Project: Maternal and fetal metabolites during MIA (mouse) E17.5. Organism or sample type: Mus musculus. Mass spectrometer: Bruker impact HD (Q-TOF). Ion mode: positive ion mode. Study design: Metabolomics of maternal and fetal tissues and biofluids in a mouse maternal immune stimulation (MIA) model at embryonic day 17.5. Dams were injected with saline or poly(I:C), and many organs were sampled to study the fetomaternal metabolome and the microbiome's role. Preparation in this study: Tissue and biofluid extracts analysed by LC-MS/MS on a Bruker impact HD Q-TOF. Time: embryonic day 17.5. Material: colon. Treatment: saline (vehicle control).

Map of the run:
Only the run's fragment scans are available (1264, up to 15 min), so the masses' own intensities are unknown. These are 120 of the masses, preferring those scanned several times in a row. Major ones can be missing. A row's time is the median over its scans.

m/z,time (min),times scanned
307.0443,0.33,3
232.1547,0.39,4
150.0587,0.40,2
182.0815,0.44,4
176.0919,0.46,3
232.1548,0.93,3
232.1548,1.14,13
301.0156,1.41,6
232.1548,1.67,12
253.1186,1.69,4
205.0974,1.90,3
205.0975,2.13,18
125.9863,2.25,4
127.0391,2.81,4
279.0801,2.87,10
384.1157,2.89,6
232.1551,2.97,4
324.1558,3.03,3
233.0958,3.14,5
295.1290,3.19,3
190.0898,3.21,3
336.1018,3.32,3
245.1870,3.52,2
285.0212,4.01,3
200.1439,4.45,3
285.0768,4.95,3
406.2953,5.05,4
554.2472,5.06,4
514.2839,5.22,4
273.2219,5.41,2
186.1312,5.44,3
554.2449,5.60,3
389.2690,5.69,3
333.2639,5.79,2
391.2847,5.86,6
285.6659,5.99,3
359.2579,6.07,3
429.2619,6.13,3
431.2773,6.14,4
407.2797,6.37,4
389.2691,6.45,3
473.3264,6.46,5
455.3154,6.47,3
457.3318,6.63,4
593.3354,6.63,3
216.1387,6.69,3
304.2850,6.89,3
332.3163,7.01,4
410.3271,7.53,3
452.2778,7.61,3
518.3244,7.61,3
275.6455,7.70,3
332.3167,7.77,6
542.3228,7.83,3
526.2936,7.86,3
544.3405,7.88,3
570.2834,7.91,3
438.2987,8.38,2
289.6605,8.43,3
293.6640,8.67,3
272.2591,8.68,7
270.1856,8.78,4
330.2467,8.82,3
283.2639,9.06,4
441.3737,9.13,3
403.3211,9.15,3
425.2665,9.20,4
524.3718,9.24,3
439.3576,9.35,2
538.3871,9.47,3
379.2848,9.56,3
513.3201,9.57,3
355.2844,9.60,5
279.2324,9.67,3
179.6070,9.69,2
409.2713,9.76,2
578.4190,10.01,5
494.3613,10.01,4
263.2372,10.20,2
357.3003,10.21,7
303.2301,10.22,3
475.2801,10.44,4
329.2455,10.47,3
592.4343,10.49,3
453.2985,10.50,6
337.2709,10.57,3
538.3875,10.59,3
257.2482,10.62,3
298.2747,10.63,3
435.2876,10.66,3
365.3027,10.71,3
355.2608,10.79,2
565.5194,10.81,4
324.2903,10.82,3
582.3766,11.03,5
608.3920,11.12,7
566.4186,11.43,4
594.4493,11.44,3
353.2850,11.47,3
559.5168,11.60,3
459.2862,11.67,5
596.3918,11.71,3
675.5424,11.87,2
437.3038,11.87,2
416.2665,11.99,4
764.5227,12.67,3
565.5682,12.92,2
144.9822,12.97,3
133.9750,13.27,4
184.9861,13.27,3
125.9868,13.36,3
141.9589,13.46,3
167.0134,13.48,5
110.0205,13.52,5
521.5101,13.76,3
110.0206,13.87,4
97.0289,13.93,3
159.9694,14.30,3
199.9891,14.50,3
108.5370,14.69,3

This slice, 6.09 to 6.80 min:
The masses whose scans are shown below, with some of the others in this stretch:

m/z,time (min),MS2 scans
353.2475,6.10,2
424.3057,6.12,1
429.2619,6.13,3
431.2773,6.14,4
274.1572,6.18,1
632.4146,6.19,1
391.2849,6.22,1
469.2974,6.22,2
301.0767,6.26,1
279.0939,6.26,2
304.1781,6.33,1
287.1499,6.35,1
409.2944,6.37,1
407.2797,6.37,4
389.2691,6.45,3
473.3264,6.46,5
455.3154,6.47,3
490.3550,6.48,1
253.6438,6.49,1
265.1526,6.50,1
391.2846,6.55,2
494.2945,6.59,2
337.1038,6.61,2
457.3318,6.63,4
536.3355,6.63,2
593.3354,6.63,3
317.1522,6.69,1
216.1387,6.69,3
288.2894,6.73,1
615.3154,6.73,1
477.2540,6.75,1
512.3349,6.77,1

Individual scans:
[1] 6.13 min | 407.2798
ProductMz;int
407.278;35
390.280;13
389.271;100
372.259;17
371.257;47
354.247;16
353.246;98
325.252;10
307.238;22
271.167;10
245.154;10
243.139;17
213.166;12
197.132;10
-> Best ion formula, uncertain: C24H39O5+. Another ion of the same compound would help confirm this.

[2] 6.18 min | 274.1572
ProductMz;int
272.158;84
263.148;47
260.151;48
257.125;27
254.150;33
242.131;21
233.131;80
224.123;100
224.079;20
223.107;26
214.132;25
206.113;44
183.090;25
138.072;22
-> Mass differences fit CH4O to 242.131. No formula scored well. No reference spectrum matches.

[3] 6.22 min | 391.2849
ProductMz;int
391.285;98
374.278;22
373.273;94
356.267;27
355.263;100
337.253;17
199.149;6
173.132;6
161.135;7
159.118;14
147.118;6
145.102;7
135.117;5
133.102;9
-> Tentatively cholic acid, CC(CCC(=O)O)C1CCC2C3C(O)CC4CC(O)CCC4(C)C3CC(O)C12C or a related isomer (C24H40O5, [M+H-H2O]+).

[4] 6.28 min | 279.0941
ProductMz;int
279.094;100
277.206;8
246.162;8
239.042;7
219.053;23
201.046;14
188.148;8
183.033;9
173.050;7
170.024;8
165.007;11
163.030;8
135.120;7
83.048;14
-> Best ion formula, uncertain: C18H16OP+.

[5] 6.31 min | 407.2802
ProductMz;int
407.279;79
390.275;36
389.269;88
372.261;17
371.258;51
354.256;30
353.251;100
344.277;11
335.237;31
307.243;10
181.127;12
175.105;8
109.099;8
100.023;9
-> Ion C24H39O5+, likely [M+H]+ of C24H38O5; structure open.

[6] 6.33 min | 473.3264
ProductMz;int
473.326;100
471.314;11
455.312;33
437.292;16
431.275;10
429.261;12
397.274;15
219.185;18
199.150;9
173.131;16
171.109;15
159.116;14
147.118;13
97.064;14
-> Best ion formula, uncertain: C29H45O5+.

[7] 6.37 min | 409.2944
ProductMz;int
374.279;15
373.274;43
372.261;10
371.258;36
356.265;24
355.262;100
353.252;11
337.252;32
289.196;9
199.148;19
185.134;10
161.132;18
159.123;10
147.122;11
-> Mass differences fit 2 H2O to 373.274. No formula scored well. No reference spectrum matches.

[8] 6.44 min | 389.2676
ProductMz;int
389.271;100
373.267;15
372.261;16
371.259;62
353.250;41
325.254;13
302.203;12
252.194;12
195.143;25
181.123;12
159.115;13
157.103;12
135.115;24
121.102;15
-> The ion is C24H37O4+. This scan alone may not settle the call.

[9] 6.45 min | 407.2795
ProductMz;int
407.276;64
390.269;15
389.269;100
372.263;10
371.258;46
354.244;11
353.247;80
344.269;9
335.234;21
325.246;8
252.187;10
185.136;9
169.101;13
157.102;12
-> Mass differences fit H2O to 389.269, 2 H2O to 371.258. Low-mass fragments fit 169.101 C13H13+, 157.102 C12H13+. No formula scored well. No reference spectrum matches.

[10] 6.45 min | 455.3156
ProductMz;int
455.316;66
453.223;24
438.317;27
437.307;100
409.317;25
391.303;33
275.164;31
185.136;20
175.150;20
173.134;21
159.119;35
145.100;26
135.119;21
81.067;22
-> Best ion formula, uncertain: C29H43O4+.

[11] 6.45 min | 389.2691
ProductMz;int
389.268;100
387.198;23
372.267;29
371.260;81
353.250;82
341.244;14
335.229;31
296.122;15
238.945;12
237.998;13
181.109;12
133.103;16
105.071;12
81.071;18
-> Ion C24H37O4+, likely [M+H]+ of C24H36O4; structure open.

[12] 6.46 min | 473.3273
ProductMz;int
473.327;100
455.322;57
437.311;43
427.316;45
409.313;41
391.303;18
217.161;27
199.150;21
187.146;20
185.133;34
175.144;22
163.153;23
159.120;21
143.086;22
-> The ion is C29H45O5+. This scan alone may not settle the call.

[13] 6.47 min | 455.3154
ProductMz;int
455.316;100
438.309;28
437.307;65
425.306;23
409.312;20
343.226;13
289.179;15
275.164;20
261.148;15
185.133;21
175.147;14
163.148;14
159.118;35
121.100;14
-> The ion is C29H43O4+. (p = 1.00).
Annotated peaks:
159.118 = C12H15+
163.148 = C12H19+
185.133 = C14H17+
409.312 = C28H41O2+
425.306 = C28H41O3+
437.307 = C29H41O3+
455.316 = C29H43O4+ (precursor)

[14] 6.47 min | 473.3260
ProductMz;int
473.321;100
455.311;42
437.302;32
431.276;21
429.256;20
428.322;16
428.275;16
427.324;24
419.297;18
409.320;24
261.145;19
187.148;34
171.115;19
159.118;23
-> Low-mass fragments fit 159.118 C12H15+. No formula scored well. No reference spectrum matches.

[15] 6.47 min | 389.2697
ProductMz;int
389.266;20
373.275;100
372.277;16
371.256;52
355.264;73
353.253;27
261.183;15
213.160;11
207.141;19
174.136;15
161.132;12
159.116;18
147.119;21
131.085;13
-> The ion is C24H37O4+.

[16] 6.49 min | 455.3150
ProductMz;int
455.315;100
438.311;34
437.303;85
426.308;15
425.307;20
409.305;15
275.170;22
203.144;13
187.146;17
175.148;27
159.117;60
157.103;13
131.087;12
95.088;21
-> Best ion formula, uncertain: C29H43O4+. This scan alone may not settle the call.

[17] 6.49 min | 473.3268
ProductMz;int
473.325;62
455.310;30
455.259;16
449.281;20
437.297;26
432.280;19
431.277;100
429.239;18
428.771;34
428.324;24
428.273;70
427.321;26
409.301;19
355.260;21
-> Best ion formula, uncertain: C29H45O5+. This scan alone may not settle the call.

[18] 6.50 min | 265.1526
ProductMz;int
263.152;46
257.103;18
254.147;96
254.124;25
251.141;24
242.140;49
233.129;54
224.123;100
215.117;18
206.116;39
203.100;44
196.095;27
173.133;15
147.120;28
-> No formula scored well. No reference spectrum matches.

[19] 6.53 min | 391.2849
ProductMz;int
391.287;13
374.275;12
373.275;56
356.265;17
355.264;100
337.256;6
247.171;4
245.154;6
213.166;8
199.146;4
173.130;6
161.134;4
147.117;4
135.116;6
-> The ion is C24H39O4+. (p = 1.00). Likely class: Steroids and steroid derivatives.
Annotated peaks:
147.117 = C11H15+
161.134 = C12H17+
245.154 = C16H21O2+
355.264 = C24H35O2+
373.275 = C24H37O3+
391.287 = C24H39O4+ (precursor)

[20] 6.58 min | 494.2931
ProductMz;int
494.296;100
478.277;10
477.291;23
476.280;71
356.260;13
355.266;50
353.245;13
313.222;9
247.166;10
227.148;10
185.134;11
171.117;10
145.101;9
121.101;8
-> Low-mass fragments fit 171.117 C13H15+, 145.101 C11H13+. No formula scored well. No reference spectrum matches.

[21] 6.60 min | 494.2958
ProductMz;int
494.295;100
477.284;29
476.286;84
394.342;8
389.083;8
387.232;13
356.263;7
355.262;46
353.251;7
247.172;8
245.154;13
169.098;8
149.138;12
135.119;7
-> Mass differences fit H2O to 476.286. No formula scored well. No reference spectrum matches.

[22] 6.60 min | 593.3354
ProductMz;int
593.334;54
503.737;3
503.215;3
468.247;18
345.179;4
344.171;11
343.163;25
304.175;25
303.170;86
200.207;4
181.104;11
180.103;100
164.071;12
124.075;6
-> Tentatively Urobilinogen, CCC1=C(C)C(Cc2[nH]c(Cc3[nH]c(CC4NC(=O)C(C)=C4CC)c(C)c3CCC(=O)O)c(CCC(=O)O)c2C)NC1=O or a related isomer (C33H44N4O6, [M+H]+). (p = 0.51).
Annotated peaks:
124.075 = C7H10NO+
164.071 = C9H10NO2+
180.103 = C10H14NO2+
343.163 = C14H23N4O6+
344.171 = C14H24N4O6+•
593.334 = C33H45N4O6+ (precursor)
Ranked candidates for C33H44N4O6 [M+H]+:
Urobilinogen, CCC1=C(C)C(Cc2[nH]c(Cc3[nH]c(CC4NC(=O)C(C)=C4CC)c(C)c3CCC(=O)O)c(CCC(=O)O)c2C)NC1=O 0.39
CCC1=C(C)C(Cc2[nH]c(Cc3[nH]c(CC4NC(=O)C(CC)=C4C)c(C)c3CCC(=O)O)c(CCC(=O)O)c2C)NC1=O 0.06
not listed 0.55

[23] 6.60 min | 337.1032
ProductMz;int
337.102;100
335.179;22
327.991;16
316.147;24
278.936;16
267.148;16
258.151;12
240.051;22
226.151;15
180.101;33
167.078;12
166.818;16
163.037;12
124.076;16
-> Low-mass fragments fit 124.076 C7H10NO+. No formula scored well. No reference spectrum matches.

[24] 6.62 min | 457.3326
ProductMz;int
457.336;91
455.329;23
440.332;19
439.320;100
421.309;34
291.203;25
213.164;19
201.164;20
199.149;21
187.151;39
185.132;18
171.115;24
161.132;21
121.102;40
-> No formula scored well. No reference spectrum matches.

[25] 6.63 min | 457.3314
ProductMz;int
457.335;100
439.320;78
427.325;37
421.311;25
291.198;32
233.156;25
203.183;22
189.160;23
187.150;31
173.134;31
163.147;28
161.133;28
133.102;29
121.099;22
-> The ion is C29H45O4+. This scan alone may not settle the call.

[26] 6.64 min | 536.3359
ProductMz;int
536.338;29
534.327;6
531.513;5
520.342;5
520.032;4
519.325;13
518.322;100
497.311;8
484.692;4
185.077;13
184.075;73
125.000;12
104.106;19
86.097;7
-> Best ion formula, uncertain: C26H51NO8P+. This scan alone may not settle the call.

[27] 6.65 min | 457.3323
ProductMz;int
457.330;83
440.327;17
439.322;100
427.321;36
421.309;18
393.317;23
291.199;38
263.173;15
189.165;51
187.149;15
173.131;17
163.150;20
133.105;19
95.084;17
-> The ion is C29H45O4+. (p = 0.96).
Annotated peaks:
187.149 = C14H19+
189.165 = C14H21+
393.317 = C28H41O+
427.321 = C28H43O3+
439.322 = C29H43O3+
457.330 = C29H45O4+ (precursor)

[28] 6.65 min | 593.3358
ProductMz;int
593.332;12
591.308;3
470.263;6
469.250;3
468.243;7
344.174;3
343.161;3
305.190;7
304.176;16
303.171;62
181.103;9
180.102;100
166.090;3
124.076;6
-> Tentatively Urobilinogen, CCC1=C(C)C(Cc2[nH]c(Cc3[nH]c(CC4NC(=O)C(C)=C4CC)c(C)c3CCC(=O)O)c(CCC(=O)O)c2C)NC1=O or a related isomer (C33H44N4O6, [M+H]+). (p = 0.51).
Annotated peaks:
124.076 = C7H10NO+
180.102 = C10H14NO2+
303.171 = C17H23N2O3+
593.332 = C33H45N4O6+ (precursor)
Ranked candidates for C33H44N4O6 [M+H]+:
Urobilinogen, CCC1=C(C)C(Cc2[nH]c(Cc3[nH]c(CC4NC(=O)C(C)=C4CC)c(C)c3CCC(=O)O)c(CCC(=O)O)c2C)NC1=O 0.37
CCC1=C(C)C(Cc2[nH]c(Cc3[nH]c(CC4NC(=O)C(CC)=C4C)c(C)c3CCC(=O)O)c(CCC(=O)O)c2C)NC1=O 0.06
not listed 0.57

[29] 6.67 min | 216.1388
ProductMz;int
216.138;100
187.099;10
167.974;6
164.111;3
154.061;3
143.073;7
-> Ion C14H18NO+, likely [M+H]+ of C14H17NO; structure open. (p = 0.83).
Annotated peaks:
143.073 = C10H9N+•
187.099 = C12H13NO+•
216.138 = C14H18NO+ (precursor)

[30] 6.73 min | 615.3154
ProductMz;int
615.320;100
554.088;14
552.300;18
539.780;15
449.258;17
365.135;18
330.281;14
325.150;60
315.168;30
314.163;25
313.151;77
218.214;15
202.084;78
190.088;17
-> Best ion formula, uncertain: C33H44N4NaO6+. Another ion of the same compound would help confirm this. (p = 0.67).
Annotated peaks:
202.084 = C10H13NNaO2+
314.163 = C19H21N3Na+
325.150 = C12H22N4NaO5+
330.281 = C22H36NO+
365.135 = C18H20N3NaO4+•
449.258 = C29H34N2NaO+
615.320 = C33H44N4NaO6+ (precursor)

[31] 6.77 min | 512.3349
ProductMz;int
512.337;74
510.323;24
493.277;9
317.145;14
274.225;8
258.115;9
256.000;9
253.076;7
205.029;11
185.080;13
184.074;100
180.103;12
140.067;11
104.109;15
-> Best ion formula, uncertain: C24H51NO8P+. (p = 0.83).
Annotated peaks:
180.103 = C10H14NO2+
184.074 = C5H15NO4P+
512.337 = C24H51NO8P+ (precursor)

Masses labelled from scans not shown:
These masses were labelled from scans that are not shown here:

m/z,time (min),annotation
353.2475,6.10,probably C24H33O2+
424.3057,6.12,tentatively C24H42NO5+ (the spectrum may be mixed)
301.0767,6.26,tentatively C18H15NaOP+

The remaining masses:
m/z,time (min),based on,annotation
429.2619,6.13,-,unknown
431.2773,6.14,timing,probably [M+Na]+ of the molecule that gives 391.2849 (tentatively cholic acid or an isomer)
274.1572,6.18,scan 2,unknown
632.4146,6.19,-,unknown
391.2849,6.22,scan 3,"tentatively cholic acid or an isomer, C24H40O5 [M+H-H2O]+"
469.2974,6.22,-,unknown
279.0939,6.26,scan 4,tentatively C18H16OP+
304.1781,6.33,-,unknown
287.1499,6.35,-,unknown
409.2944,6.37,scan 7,unknown
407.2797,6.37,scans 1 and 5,probably C24H38O5 [M+H]+
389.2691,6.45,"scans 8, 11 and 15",probably C24H36O4 [M+H]+
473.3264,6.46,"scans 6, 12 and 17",tentatively C29H45O5+
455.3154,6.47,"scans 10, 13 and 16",tentatively C29H43O4+
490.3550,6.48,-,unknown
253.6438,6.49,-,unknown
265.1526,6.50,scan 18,unknown
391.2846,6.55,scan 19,C24H39O4+
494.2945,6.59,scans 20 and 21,unknown
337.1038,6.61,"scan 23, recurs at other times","unknown (perhaps background, or a peak's tail)"
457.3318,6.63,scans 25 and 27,probably C29H45O4+
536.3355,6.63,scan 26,tentatively C26H51NO8P+
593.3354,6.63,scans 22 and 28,"tentatively Urobilinogen or an isomer, C33H44N4O6 [M+H]+"
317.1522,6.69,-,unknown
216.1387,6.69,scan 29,probably C14H17NO [M+H]+
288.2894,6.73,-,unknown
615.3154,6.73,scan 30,tentatively C33H44N4NaO6+
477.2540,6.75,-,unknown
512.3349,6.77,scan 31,tentatively C24H51NO8P+

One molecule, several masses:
- At 6.22 min, 2 masses probably come from one molecule, tentatively cholic acid or an isomer (C24H40O5): 391.2849 [M+H-H2O]+ and 431.2773 [M+Na]+.